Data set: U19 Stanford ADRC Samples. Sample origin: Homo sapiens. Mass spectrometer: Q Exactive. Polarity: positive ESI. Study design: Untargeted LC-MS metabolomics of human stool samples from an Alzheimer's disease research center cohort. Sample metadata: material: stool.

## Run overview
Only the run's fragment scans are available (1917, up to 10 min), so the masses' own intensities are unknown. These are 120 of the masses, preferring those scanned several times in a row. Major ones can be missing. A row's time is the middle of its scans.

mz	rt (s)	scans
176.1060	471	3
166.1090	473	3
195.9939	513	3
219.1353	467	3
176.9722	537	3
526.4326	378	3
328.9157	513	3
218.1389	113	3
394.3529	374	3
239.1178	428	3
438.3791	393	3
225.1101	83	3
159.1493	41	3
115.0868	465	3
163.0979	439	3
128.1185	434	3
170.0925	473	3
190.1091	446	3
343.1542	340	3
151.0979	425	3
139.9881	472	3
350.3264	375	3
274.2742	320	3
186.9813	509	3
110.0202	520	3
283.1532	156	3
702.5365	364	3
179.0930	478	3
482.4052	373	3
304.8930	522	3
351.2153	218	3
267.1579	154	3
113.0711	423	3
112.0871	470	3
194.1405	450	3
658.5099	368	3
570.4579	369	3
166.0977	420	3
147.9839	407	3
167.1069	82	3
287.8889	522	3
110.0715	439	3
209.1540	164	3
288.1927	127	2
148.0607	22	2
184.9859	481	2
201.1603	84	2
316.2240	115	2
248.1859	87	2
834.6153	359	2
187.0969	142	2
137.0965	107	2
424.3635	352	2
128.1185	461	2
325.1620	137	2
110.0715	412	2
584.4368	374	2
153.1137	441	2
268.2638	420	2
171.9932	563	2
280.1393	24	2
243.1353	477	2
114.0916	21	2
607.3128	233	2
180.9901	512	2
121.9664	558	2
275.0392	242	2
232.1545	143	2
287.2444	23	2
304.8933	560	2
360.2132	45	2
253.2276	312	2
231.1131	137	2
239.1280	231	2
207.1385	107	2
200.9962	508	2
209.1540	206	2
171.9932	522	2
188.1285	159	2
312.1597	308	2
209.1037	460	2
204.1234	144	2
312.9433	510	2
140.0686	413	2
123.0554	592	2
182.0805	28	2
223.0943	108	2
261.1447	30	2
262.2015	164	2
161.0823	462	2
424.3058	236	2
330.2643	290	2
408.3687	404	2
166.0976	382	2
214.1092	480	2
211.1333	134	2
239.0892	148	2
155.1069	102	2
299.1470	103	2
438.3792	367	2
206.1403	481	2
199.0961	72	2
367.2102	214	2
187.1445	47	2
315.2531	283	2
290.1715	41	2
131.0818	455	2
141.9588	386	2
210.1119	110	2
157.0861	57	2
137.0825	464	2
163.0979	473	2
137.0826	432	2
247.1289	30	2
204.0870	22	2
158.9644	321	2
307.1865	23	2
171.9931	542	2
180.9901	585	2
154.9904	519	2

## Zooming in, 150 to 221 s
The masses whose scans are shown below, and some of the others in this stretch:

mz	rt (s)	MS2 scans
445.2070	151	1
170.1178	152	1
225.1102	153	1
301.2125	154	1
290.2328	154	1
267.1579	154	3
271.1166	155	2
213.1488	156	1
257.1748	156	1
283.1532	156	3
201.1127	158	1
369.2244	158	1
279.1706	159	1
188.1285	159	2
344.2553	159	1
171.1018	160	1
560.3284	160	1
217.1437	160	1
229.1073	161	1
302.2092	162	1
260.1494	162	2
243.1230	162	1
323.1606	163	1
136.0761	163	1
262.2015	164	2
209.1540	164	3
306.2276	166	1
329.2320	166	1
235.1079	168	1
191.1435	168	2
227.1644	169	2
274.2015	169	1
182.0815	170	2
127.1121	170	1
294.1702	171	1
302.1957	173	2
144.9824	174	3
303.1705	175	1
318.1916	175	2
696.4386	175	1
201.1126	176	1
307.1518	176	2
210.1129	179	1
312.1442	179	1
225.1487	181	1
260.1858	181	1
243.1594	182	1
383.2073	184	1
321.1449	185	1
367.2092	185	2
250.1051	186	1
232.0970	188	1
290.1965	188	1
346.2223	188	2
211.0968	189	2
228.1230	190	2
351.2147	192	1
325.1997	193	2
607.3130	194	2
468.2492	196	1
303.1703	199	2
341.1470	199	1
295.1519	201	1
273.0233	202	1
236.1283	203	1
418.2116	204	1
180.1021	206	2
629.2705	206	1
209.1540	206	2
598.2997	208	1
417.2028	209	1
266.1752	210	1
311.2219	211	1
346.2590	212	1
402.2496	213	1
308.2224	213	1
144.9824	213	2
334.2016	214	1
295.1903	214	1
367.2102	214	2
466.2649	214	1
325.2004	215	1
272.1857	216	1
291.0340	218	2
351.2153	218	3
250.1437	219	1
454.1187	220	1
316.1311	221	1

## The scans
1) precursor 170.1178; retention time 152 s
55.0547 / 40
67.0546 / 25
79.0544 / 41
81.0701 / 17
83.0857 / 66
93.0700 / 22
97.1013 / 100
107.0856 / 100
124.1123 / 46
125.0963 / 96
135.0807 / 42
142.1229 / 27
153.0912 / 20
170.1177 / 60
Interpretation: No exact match. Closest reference: Azelaic acid, O=C(O)CCCCCCCC(=O)O ([M+H-H2O]+ 171.1016), shifted by -0.9840 (+HN -O). Ion formula C9H16NO2+. The formula is firmer than the structure.
Peak formulas, by exact mass:
m/z 55.0547 C4H7+
m/z 67.0546 C5H7+
m/z 79.0544 C6H7+ (C3H9NO2 lost)
m/z 81.0701 C6H9+ (C3H7NO2 lost)
m/z 83.0857 C6H11+ (C3H5NO2 lost)
m/z 93.0700 C7H9+ (C2H7NO2 lost)
m/z 97.1013 C7H13+ (C2H3NO2 lost)
m/z 107.0856 C8H11+ (CH5NO2 lost)
m/z 124.1123 C8H14N+ (CH2O2 lost)
m/z 125.0963 C8H13O+ (CH3NO lost)
m/z 135.0807 C9H11O+ (H2O + NH3 lost)
m/z 153.0912 C9H13O2+ (NH3 lost)
m/z 170.1177 C9H16NO2+ (precursor)

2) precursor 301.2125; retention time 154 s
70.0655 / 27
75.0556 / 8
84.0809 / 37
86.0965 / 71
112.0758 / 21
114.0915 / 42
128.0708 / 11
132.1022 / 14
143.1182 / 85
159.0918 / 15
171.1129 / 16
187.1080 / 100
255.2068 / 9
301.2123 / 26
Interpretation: C15H29N2O4+; most likely C15H28N2O4 as [M+H]+. No structure assigned. Class: Carboxylic acids and derivatives.
Peak formulas, by exact mass:
m/z 70.0655 C4H8N+
m/z 75.0556 C2H7N2O+
m/z 84.0809 C5H10N+
m/z 86.0965 C5H12N+
m/z 112.0758 C6H10NO+
m/z 114.0915 C6H12NO+
m/z 128.0708 C6H10NO2+
m/z 132.1022 C6H14NO2+
m/z 143.1182 C7H15N2O+
m/z 159.0918 C10H11N2+
m/z 171.1129 C8H15N2O2+
m/z 187.1080 C8H15N2O3+
m/z 255.2068 C14H27N2O2+ (CH2O2 lost)
m/z 301.2123 C15H29N2O4+ (precursor)

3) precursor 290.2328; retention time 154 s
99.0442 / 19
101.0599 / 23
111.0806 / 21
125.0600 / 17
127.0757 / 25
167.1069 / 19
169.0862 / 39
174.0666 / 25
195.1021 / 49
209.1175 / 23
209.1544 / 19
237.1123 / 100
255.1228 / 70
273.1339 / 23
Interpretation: Tentative composition C15H32NO4+. A better scan would help confirm this. Much of the strong signal is not assigned to this ion.

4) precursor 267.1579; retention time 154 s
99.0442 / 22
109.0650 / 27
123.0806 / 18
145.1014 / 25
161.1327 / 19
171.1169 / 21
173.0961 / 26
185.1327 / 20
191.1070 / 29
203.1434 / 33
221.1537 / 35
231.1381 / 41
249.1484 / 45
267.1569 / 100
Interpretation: Tentative composition C13H24NaO4+. A better scan would help confirm this.
Peak formulas, by exact mass:
m/z 99.0442 C5H7O2+
m/z 109.0650 C7H9O+
m/z 123.0806 C8H11O+
m/z 145.1014 C11H13+
m/z 161.1327 C12H17+
m/z 171.1169 C13H15+
m/z 267.1569 C13H24NaO4+ (precursor)

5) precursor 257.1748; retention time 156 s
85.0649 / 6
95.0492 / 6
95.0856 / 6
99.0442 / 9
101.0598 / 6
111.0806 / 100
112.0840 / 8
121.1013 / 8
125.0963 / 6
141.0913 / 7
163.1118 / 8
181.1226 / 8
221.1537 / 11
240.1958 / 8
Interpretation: Composition C14H25O4+; not identified further.
Peak formulas, by exact mass:
m/z 85.0649 C5H9O+
m/z 95.0492 C6H7O+
m/z 95.0856 C7H11+
m/z 99.0442 C5H7O2+
m/z 101.0598 C5H9O2+
m/z 111.0806 C7H11O+
m/z 121.1013 C9H13+
m/z 125.0963 C8H13O+
m/z 141.0913 C8H13O2+
m/z 163.1118 C11H15O+
m/z 181.1226 C11H17O2+ (C3H8O2 lost)
m/z 221.1537 C14H21O2+ (2 H2O lost)

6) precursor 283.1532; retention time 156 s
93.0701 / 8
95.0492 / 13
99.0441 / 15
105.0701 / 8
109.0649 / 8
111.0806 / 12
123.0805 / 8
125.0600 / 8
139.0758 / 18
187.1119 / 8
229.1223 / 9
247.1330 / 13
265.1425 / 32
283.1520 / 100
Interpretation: Losses from the precursor: H2O to 265.1425, 2 H2O to 247.1330, 3 H2O to 229.1223. Fragments with one fitting formula: 139.0758 C8H11O2+, 125.0600 C7H9O2+, 123.0805 C8H11O+, 111.0806 C7H11O+, 109.0649 C7H9O+, 105.0701 C8H9+, 99.0441 C5H7O2+, 95.0492 C6H7O+, 93.0701 C7H9+.

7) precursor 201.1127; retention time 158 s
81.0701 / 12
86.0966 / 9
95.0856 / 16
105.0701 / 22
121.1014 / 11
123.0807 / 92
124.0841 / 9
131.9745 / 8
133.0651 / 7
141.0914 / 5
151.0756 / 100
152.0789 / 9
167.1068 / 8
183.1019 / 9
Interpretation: C10H17O4+; most likely C10H16O4 as [M+H]+. No structure assigned.
Peak formulas, by exact mass:
m/z 81.0701 C6H9+
m/z 95.0856 C7H11+
m/z 105.0701 C8H9+
m/z 121.1014 C9H13+ (CH4O4 lost)
m/z 123.0807 C8H11O+ (C2H6O3 lost)
m/z 133.0651 C9H9O+
m/z 141.0914 C8H13O2+ (C2H4O2 lost)
m/z 151.0756 C9H11O2+
m/z 183.1019 C10H15O3+ (H2O lost)
Candidates for C10H16O4 [M+H]+, with the chance of each:
0.13 COC(=O)C1C(CC=O)CC(O)C1C
0.05 COC(=O)C1CC2CCC1C(O)C2O
0.04 2-(4-methoxycarbonylcyclohexyl)acetic acid, COC(=O)C1CCC(CC(=O)O)CC1
0.03 methyl 5-(5-oxooxolan-2-yl)pentanoate, COC(=O)CCCCC1CCC(=O)O1
0.75 something else

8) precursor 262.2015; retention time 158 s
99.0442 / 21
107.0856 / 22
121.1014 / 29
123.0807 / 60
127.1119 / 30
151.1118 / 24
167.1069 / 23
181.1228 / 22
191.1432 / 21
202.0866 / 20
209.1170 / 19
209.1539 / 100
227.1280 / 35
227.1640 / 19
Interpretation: C13H28NO4+; most likely C13H24O4 as [M+NH4]+. No structure assigned.
Peak formulas, by exact mass:
m/z 99.0442 C5H7O2+
m/z 107.0856 C8H11+
m/z 121.1014 C9H13+
m/z 123.0807 C8H11O+
m/z 127.1119 C8H15O+
m/z 151.1118 C10H15O+
m/z 167.1069 C10H15O2+
m/z 181.1228 C11H17O2+
m/z 191.1432 C13H19O+
m/z 209.1539 C13H21O2+ (2 H2O + NH3 lost)
m/z 227.1640 C13H23O3+ (H2O + NH3 lost)

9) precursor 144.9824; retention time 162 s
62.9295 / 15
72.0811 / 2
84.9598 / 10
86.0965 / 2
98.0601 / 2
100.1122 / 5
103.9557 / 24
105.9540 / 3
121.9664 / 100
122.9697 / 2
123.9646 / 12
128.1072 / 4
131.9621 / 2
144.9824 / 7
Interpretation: Likely inorganic or metal-containing ion.

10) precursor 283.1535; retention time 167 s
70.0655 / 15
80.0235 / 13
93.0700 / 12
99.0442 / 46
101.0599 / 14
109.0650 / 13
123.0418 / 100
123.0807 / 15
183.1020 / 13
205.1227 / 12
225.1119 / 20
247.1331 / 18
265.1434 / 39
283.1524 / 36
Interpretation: Losses from the precursor: H2O to 265.1434, 2 H2O to 247.1331. Fragments with one fitting formula: 123.0807 C8H11O+, 109.0650 C7H9O+, 101.0599 C5H9O2+, 99.0442 C5H7O2+, 93.0700 C7H9+, 70.0655 C4H8N+. Possible markers: 70.0655 (proline immonium).

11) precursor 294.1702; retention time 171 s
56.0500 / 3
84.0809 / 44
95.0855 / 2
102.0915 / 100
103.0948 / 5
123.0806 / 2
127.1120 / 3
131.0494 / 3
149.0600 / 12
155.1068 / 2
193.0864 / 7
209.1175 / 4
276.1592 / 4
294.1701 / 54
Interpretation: Composition C16H24NO4+; not identified further.
Peak formulas, by exact mass:
m/z 84.0809 C5H10N+
m/z 102.0915 C5H12NO+
m/z 149.0600 C9H9O2+
m/z 193.0864 C11H13O3+
m/z 209.1175 C12H17O3+ (C4H7NO lost)
m/z 294.1701 C16H24NO4+ (precursor)

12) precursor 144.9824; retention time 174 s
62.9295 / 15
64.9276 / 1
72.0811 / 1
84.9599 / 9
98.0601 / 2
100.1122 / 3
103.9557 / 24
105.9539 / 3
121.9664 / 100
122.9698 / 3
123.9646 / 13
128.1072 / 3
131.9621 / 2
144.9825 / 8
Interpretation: Likely inorganic or metal-containing ion.

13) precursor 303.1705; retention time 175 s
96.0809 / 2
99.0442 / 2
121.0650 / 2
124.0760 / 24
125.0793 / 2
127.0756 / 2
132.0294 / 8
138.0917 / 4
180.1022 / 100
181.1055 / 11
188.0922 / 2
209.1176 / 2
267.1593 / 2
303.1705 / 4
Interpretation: Tentative composition C17H23N2O3+.
Peak formulas, by exact mass:
m/z 124.0760 C7H10NO+
m/z 180.1022 C10H14NO2+
m/z 303.1705 C17H23N2O3+ (precursor)

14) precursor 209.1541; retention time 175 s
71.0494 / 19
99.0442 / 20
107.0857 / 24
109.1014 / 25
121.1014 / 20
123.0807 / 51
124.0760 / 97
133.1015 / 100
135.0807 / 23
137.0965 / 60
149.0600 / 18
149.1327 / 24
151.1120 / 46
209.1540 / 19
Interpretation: This mass peaks at the same time as that of scan 8, and the two masses fit one molecule, C13H24O4, as [M+NH4]+ there and [M+H-2H2O]+ here. The ion is then C13H21O2+.
Peak formulas, by exact mass:
m/z 71.0494 C4H7O+
m/z 99.0442 C5H7O2+
m/z 107.0857 C8H11+
m/z 109.1014 C8H13+
m/z 121.1014 C9H13+ (C4H8O2 lost)
m/z 123.0807 C8H11O+ (C5H10O lost)
m/z 133.1015 C10H13+ (C3H8O2 lost)
m/z 135.0807 C9H11O+ (C4H10O lost)
m/z 137.0965 C9H13O+ (C4H8O lost)
m/z 149.1327 C11H17+ (C2H4O2 lost)
m/z 151.1120 C10H15O+ (C3H6O lost)
m/z 209.1540 C13H21O2+ (precursor)

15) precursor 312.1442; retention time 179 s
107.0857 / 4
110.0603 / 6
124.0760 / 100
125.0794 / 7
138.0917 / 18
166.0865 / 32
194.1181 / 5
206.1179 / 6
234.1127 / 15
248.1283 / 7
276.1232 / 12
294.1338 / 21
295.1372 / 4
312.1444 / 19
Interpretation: Composition C15H22NO6+; not identified further.
Peak formulas, by exact mass:
m/z 107.0857 C8H11+
m/z 110.0603 C6H8NO+
m/z 124.0760 C7H10NO+
m/z 138.0917 C8H12NO+
m/z 166.0865 C9H12NO2+
m/z 194.1181 C11H16NO2+
m/z 206.1179 C12H16NO2+
m/z 234.1127 C13H16NO3+ (C2H6O3 lost)
m/z 248.1283 C14H18NO3+ (CH2O2 + H2O lost)
m/z 276.1232 C15H18NO4+ (2 H2O lost)
m/z 294.1338 C15H20NO5+ (H2O lost)
m/z 312.1444 C15H22NO6+ (precursor)

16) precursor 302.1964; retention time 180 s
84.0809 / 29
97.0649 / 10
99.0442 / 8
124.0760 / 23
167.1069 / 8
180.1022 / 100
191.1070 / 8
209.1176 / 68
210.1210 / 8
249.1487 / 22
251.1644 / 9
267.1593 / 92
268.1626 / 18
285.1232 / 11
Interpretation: Composition C15H28NO5+; not identified further.
Peak formulas, by exact mass:
m/z 97.0649 C6H9O+
m/z 99.0442 C5H7O2+
m/z 167.1069 C10H15O2+
m/z 191.1070 C12H15O2+
m/z 209.1176 C12H17O3+
m/z 249.1487 C15H21O3+ (2 H2O + NH3 lost)
m/z 267.1593 C15H23O4+ (H2O + NH3 lost)

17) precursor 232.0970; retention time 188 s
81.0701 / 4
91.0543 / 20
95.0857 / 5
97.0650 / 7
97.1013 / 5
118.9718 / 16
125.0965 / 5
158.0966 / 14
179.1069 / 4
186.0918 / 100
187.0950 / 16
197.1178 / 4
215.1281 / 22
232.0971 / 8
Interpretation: Composition C13H14NO3+; not identified further.
Peak formulas, by exact mass:
m/z 81.0701 C6H9+
m/z 91.0543 C7H7+
m/z 95.0857 C7H11+
m/z 97.0650 C6H9O+
m/z 158.0966 C11H12N+ (C2H2O3 lost)
m/z 186.0918 C12H12NO+ (CH2O2 lost)
m/z 232.0971 C13H14NO3+ (precursor)

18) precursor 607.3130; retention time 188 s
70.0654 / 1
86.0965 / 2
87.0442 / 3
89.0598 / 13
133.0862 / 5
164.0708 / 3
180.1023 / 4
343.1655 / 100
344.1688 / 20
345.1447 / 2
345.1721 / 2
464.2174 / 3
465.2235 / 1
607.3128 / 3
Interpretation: Tentative composition C33H43N4O7+.
Peak formulas, by exact mass:
m/z 343.1655 C19H23N2O4+
m/z 607.3128 C33H43N4O7+ (precursor)

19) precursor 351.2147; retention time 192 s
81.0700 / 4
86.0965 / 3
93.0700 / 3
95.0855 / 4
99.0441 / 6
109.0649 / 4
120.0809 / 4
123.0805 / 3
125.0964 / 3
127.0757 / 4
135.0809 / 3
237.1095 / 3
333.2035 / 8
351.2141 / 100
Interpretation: Losses from the precursor: H2O to 333.2035. Fragments with one fitting formula: 135.0809 C9H11O+, 127.0757 C7H11O2+, 125.0964 C8H13O+, 123.0805 C8H11O+, 120.0809 C8H10N+, 109.0649 C7H9O+, 99.0441 C5H7O2+, 95.0855 C7H11+, 93.0700 C7H9+, 86.0965 C5H12N+, 81.0700 C6H9+. Possible markers: 120.0809 (phenylalanine immonium), 86.0965 (leucine or isoleucine immonium).

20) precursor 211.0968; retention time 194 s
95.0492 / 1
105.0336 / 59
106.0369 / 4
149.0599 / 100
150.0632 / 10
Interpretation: Tentatively 2-(2-Hydroxyethoxy)ethyl benzoate, O=C(OCCOCCO)c1ccccc1 or a related isomer (C11H14O4, [M+H]+). Class: Benzene and substituted derivatives.
Peak formulas, by exact mass:
m/z 105.0336 C7H5O+
m/z 149.0599 C9H9O2+ (C2H6O2 lost)
Candidates for C11H14O4 [M+H]+, with the chance of each:
0.44 2-(2-Hydroxyethoxy)ethyl benzoate, O=C(OCCOCCO)c1ccccc1
0.56 something else

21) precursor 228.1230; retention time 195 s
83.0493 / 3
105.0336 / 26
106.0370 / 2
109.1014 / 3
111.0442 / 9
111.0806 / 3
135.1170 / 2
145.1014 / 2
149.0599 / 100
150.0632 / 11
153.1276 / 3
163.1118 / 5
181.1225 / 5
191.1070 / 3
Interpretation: Likely 2-(2-Hydroxyethoxy)ethyl benzoate, O=C(OCCOCCO)c1ccccc1 (C11H14O4, [M+NH4]+). Class: Benzene and substituted derivatives.
Peak formulas, by exact mass:
m/z 105.0336 C7H5O+ benzoyl
m/z 111.0442 C6H7O2+
m/z 149.0599 C9H9O2+ (piece *CCOC(=O)c1ccccc1)
Candidates for C11H14O4 [M+NH4]+, with the chance of each:
0.80 2-(2-Hydroxyethoxy)ethyl benzoate, O=C(OCCOCCO)c1ccccc1
0.20 something else

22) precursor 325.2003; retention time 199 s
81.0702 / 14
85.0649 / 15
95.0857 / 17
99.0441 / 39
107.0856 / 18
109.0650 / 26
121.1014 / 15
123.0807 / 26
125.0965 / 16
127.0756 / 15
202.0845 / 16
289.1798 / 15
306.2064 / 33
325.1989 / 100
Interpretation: Losses from the precursor: 2 H2O to 289.1798. Fragments with one fitting formula: 127.0756 C7H11O2+, 125.0965 C8H13O+, 123.0807 C8H11O+, 121.1014 C9H13+, 109.0650 C7H9O+, 107.0856 C8H11+, 99.0441 C5H7O2+, 95.0857 C7H11+, 85.0649 C5H9O+, 81.0702 C6H9+.

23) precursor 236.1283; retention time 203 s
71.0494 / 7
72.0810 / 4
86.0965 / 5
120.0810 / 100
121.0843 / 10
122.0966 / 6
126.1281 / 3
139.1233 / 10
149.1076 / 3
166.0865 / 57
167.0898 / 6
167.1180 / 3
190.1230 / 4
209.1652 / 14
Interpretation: [M+H]+ of Phe-C4:0 (C13H17NO3); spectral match. CCCC(=O)NC(Cc1ccccc1)C(=O)O.
Peak formulas, by exact mass:
m/z 71.0494 C4H7O+ (piece *C(=O)CCC)
m/z 120.0810 C8H10N+ phenylalanine immonium
m/z 166.0865 C9H12NO2+ (piece *NC(Cc1ccccc1)C(=O)O)
m/z 190.1230 C12H16NO+ (CH2O2 lost)

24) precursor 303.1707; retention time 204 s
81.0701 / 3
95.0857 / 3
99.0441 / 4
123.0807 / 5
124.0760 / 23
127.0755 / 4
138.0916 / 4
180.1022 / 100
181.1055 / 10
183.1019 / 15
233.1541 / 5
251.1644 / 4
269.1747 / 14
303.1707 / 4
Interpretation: Tentative composition C17H23N2O3+.
Peak formulas, by exact mass:
m/z 99.0441 C5H7O2+
m/z 123.0807 C8H11O+
m/z 124.0760 C7H10NO+
m/z 180.1022 C10H14NO2+
m/z 183.1019 C10H15O3+
m/z 233.1541 C15H21O2+ (C2H2N2O lost)
m/z 303.1707 C17H23N2O3+ (precursor)

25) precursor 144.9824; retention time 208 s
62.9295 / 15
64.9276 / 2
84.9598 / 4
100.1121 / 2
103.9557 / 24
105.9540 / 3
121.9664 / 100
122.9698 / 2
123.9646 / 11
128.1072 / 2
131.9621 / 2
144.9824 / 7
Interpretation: Likely inorganic or metal-containing ion.

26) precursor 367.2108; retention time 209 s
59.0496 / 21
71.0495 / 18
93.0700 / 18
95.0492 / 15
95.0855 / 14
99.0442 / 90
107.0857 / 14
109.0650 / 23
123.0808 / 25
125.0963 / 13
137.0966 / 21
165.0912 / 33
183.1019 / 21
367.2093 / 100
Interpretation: Candidate ion formulas, none certain: C20H31O6+ 0.76. If C20H31O6+: fragment formulas: 183.1019 C10H15O3+, 165.0912 C10H13O2+, 137.0966 C9H13O+, 125.0963 C8H13O+, 123.0808 C8H11O+, 109.0650 C7H9O+, 107.0857 C8H11+, 99.0442 C5H7O2+, 95.0855 C7H11+, 95.0492 C6H7O+, 93.0700 C7H9+, 71.0495 C4H7O+, 59.0496 C3H7O+.

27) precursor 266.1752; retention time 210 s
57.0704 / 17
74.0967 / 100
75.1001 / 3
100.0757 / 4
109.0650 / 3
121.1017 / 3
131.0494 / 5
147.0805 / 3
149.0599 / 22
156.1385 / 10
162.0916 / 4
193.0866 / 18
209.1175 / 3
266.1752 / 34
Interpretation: Composition C15H24NO3+; not identified further.
Peak formulas, by exact mass:
m/z 57.0704 C4H9+
m/z 74.0967 C4H12N+
m/z 131.0494 C9H7O+
m/z 149.0599 C9H9O2+
m/z 156.1385 C9H18NO+
m/z 193.0866 C11H13O3+ (C4H11N lost)
m/z 266.1752 C15H24NO3+ (precursor)

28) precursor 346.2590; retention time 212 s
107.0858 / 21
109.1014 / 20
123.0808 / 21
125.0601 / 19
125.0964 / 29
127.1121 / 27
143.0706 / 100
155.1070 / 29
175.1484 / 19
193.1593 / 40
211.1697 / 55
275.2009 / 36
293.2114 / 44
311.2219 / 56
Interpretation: C18H36NO5+; most likely C18H32O5 as [M+NH4]+. No structure assigned.
Peak formulas, by exact mass:
m/z 107.0858 C8H11+
m/z 109.1014 C8H13+
m/z 123.0808 C8H11O+
m/z 125.0601 C7H9O2+
m/z 125.0964 C8H13O+
m/z 127.1121 C8H15O+
m/z 143.0706 C7H11O3+
m/z 155.1070 C9H15O2+
m/z 175.1484 C13H19+
m/z 211.1697 C13H23O2+
m/z 275.2009 C18H27O2+
m/z 293.2114 C18H29O3+ (2 H2O + NH3 lost)
m/z 311.2219 C18H31O4+ (H2O + NH3 lost)

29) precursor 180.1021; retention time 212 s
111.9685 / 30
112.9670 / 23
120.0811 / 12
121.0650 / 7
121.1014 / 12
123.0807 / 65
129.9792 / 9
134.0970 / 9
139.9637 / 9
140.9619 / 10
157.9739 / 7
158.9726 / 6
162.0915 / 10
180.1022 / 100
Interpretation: Tentative composition C10H14NO2+.
Peak formulas, by exact mass:
m/z 120.0811 C8H10N+ (C2H4O2 lost)
m/z 121.0650 C8H9O+ (C2H5NO lost)
m/z 121.1014 C9H13+ (CHNO2 lost)
m/z 123.0807 C8H11O+ (C2H3NO lost)
m/z 134.0970 C9H12N+ (CH2O2 lost)
m/z 162.0915 C10H12NO+ (H2O lost)
m/z 180.1022 C10H14NO2+ (precursor)

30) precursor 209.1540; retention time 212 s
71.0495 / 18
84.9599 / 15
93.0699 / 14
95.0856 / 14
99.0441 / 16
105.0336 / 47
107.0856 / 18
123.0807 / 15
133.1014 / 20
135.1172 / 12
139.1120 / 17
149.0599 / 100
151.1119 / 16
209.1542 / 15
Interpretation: C13H21O2+; most likely C13H20O2 as [M+H]+. No structure assigned.
Peak formulas, by exact mass:
m/z 71.0495 C4H7O+
m/z 93.0699 C7H9+
m/z 95.0856 C7H11+
m/z 99.0441 C5H7O2+
m/z 105.0336 C7H5O+
m/z 107.0856 C8H11+
m/z 123.0807 C8H11O+ (C5H10O lost)
m/z 133.1014 C10H13+ (C3H8O2 lost)
m/z 135.1172 C10H15+ (C3H6O2 lost)
m/z 139.1120 C9H15O+ (C4H6O lost)
m/z 151.1119 C10H15O+ (C3H6O lost)
m/z 209.1542 C13H21O2+ (precursor)
Candidates for C13H20O2 [M+H]+, with the chance of each:
0.12 CC(=O)C=CC12OC1(C)CCCC2(C)C
0.06 CC1=CC(=O)CC(C)(C)C1C=CC(C)O
0.82 something else

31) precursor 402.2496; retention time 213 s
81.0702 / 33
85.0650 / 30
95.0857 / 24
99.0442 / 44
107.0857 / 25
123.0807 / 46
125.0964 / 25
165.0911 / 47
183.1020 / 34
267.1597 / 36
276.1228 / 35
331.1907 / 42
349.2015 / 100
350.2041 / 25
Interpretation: C20H36NO7+; most likely C20H32O7 as [M+NH4]+. No structure assigned.
Peak formulas, by exact mass:
m/z 81.0702 C6H9+
m/z 85.0650 C5H9O+
m/z 95.0857 C7H11+
m/z 99.0442 C5H7O2+
m/z 107.0857 C8H11+
m/z 123.0807 C8H11O+
m/z 125.0964 C8H13O+
m/z 165.0911 C10H13O2+
m/z 183.1020 C10H15O3+
m/z 267.1597 C15H23O4+
m/z 331.1907 C20H27O4+
m/z 349.2015 C20H29O5+ (2 H2O + NH3 lost)

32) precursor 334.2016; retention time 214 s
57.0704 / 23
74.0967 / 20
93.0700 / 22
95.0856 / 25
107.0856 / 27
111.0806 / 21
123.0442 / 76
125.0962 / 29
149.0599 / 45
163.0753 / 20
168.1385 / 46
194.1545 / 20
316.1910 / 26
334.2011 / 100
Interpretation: Composition C19H28NO4+; not identified further.
Peak formulas, by exact mass:
m/z 57.0704 C4H9+
m/z 74.0967 C4H12N+
m/z 93.0700 C7H9+
m/z 95.0856 C7H11+
m/z 107.0856 C8H11+
m/z 111.0806 C7H11O+
m/z 123.0442 C7H7O2+
m/z 125.0962 C8H13O+
m/z 149.0599 C9H9O2+
m/z 163.0753 C10H11O2+
m/z 168.1385 C10H18NO+
m/z 194.1545 C12H20NO+
m/z 316.1910 C19H26NO3+ (H2O lost)
m/z 334.2011 C19H28NO4+ (precursor)

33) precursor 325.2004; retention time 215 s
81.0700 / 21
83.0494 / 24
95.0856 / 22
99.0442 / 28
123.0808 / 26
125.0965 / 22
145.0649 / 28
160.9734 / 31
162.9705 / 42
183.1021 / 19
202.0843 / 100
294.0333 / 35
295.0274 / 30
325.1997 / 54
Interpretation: Tentative composition C18H29O5+. A better scan would help confirm this.
Peak formulas, by exact mass:
m/z 81.0700 C6H9+
m/z 83.0494 C5H7O+
m/z 95.0856 C7H11+
m/z 99.0442 C5H7O2+
m/z 123.0808 C8H11O+
m/z 125.0965 C8H13O+
m/z 145.0649 C10H9O+
m/z 183.1021 C10H15O3+
m/z 325.1997 C18H29O5+ (precursor)
Candidates for C18H28O5 [M+H]+, with the chance of each:
0.15 Hymeglusin, CC(=CC(=O)O)C=C(C)CC(C)CCCCC1OC(=O)C1CO
0.85 something else

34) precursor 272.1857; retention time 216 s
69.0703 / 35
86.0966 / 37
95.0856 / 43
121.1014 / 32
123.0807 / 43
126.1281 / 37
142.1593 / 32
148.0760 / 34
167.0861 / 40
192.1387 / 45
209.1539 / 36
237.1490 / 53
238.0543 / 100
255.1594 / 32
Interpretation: Tentative composition C14H26NO4+.
Peak formulas, by exact mass:
m/z 69.0703 C5H9+
m/z 86.0966 C5H12N+
m/z 95.0856 C7H11+
m/z 121.1014 C9H13+
m/z 123.0807 C8H11O+
m/z 126.1281 C8H16N+
m/z 142.1593 C9H20N+
m/z 148.0760 C9H10NO+
m/z 192.1387 C12H18NO+
m/z 209.1539 C13H21O2+ (CH5NO2 lost)
m/z 237.1490 C14H21O3+ (H2O + NH3 lost)
m/z 255.1594 C14H23O4+ (NH3 lost)
Candidates for C14H22O4 [M+NH4]+, with the chance of each:
0.10 C=C1C(=O)OC(CCCCCCCC)C1C(=O)O
0.07 merulin A, CC1(C)CCC(=O)C2(C)OOC3CC12CCC3O
0.83 something else

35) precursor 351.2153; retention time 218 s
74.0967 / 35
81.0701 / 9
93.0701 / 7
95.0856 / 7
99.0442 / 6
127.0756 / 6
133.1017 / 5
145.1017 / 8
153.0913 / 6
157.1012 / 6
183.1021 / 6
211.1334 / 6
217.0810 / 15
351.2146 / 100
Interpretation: Fragments with one fitting formula: 157.1012 C12H13+, 145.1017 C11H13+, 133.1017 C10H13+, 127.0756 C7H11O2+, 99.0442 C5H7O2+, 95.0856 C7H11+, 93.0701 C7H9+, 81.0701 C6H9+, 74.0967 C4H12N+.

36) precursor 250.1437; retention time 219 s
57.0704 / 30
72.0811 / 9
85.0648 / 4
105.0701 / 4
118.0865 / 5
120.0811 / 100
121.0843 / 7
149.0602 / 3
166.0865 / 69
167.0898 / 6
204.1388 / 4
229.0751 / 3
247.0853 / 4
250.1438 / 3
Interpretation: Composition C14H20NO3+; not identified further. Class: Carboxylic acids and derivatives.
Peak formulas, by exact mass:
m/z 57.0704 C4H9+
m/z 72.0811 C4H10N+
m/z 85.0648 C5H9O+
m/z 105.0701 C8H9+
m/z 118.0865 C5H12NO2+
m/z 120.0811 C8H10N+
m/z 166.0865 C9H12NO2+ (C5H8O lost)
m/z 250.1438 C14H20NO3+ (precursor)

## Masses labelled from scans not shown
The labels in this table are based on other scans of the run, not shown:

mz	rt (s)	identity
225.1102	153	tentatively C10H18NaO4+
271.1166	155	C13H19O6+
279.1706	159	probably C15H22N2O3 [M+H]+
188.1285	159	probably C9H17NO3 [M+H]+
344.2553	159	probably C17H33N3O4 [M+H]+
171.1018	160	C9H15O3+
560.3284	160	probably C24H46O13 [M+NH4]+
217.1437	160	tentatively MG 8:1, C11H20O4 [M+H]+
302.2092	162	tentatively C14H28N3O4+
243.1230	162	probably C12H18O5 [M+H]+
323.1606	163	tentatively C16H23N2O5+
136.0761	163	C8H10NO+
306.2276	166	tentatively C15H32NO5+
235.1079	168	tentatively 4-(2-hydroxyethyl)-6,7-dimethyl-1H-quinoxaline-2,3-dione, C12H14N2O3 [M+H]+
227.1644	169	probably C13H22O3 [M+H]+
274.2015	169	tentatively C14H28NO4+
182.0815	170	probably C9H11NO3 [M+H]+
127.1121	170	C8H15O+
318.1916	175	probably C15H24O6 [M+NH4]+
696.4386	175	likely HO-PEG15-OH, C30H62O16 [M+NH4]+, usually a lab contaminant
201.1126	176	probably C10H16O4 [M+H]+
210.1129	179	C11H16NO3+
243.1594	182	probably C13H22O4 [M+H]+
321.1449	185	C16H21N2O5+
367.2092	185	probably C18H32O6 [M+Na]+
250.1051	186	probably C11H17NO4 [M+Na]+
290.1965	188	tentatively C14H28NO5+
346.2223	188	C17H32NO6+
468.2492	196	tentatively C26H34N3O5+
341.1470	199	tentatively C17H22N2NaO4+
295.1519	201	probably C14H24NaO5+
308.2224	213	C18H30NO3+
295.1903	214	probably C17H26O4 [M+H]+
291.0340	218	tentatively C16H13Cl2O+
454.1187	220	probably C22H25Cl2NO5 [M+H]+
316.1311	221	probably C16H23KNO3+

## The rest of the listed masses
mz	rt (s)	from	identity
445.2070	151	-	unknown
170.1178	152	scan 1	C9H16NO2+
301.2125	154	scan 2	probably C15H28N2O4 [M+H]+
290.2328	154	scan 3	tentatively C15H32NO4+ (the spectrum may be mixed)
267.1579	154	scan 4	tentatively C13H24NaO4+
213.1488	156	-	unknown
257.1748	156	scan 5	C14H25O4+
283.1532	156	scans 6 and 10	unknown
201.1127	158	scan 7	probably C10H16O4 [M+H]+
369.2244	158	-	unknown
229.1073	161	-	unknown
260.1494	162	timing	probably [M+NH4]+ of the molecule that gives 243.1230 (C12H18O5)
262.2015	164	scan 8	probably C13H24O4 [M+NH4]+
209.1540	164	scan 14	probably C13H20O2 [M+H]+
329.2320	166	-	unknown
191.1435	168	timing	probably [M+H-H2O]+ of the molecule that gives 209.1540 (C13H20O2)
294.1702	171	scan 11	C16H24NO4+
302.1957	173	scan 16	C15H28NO5+
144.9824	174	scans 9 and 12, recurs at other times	probably an inorganic or metal-containing ion (perhaps background, or a peak's tail)
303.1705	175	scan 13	tentatively C17H23N2O3+
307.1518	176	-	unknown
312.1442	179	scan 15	C15H22NO6+
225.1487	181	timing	probably [M+H-H2O]+ of the molecule that gives 243.1594 (C13H22O4)
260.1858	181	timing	probably [M+NH4]+ of the molecule that gives 243.1594 (C13H22O4)
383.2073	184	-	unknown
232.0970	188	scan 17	C13H14NO3+
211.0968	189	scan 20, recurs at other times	tentatively 2-(2-Hydroxyethoxy)ethyl benzoate or an isomer, C11H14O4 [M+H]+, usually a lab contaminant (perhaps background, or a peak's tail)
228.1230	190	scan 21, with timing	likely 2-(2-Hydroxyethoxy)ethyl benzoate, C11H14O4 [M+NH4]+, usually a lab contaminant, though it may just be [M+H]+ of the molecule that gives 250.1051 (C11H17NO4)
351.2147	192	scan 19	unknown
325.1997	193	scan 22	unknown
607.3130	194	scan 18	tentatively C33H43N4O7+
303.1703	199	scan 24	tentatively C17H23N2O3+
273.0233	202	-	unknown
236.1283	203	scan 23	putatively Phe-C4:0, C13H17NO3 [M+H]+
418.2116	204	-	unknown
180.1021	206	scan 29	tentatively C10H14NO2+
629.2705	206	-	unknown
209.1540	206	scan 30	probably C13H20O2 [M+H]+
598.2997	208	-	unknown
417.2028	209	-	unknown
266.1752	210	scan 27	C15H24NO3+
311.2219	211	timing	probably [M+H-H2O]+ of the molecule that gives 346.2590 (C18H32O5)
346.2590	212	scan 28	probably C18H32O5 [M+NH4]+
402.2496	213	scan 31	probably C20H32O7 [M+NH4]+
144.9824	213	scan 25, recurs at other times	probably an inorganic or metal-containing ion (perhaps background, or a peak's tail)
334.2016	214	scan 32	C19H28NO4+
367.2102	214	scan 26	unknown
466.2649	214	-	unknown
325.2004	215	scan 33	tentatively C18H29O5+
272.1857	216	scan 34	tentatively C14H26NO4+
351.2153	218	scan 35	unknown
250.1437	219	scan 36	C14H20NO3+

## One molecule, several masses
- At 162 s, 2 masses probably come from one molecule, C12H18O5: 243.1230 [M+H]+ and 260.1494 [M+NH4]+.
- At 164 s, 2 masses probably come from one molecule, C13H20O2: 209.1540 [M+H]+ and 191.1435 [M+H-H2O]+.
- At 182 s, 3 masses probably come from one molecule, C13H22O4: 243.1594 [M+H]+, 260.1858 [M+NH4]+ and 225.1487 [M+H-H2O]+.
- At 212 s, 2 masses probably come from one molecule, C18H32O5: 346.2590 [M+NH4]+ and 311.2219 [M+H-H2O]+.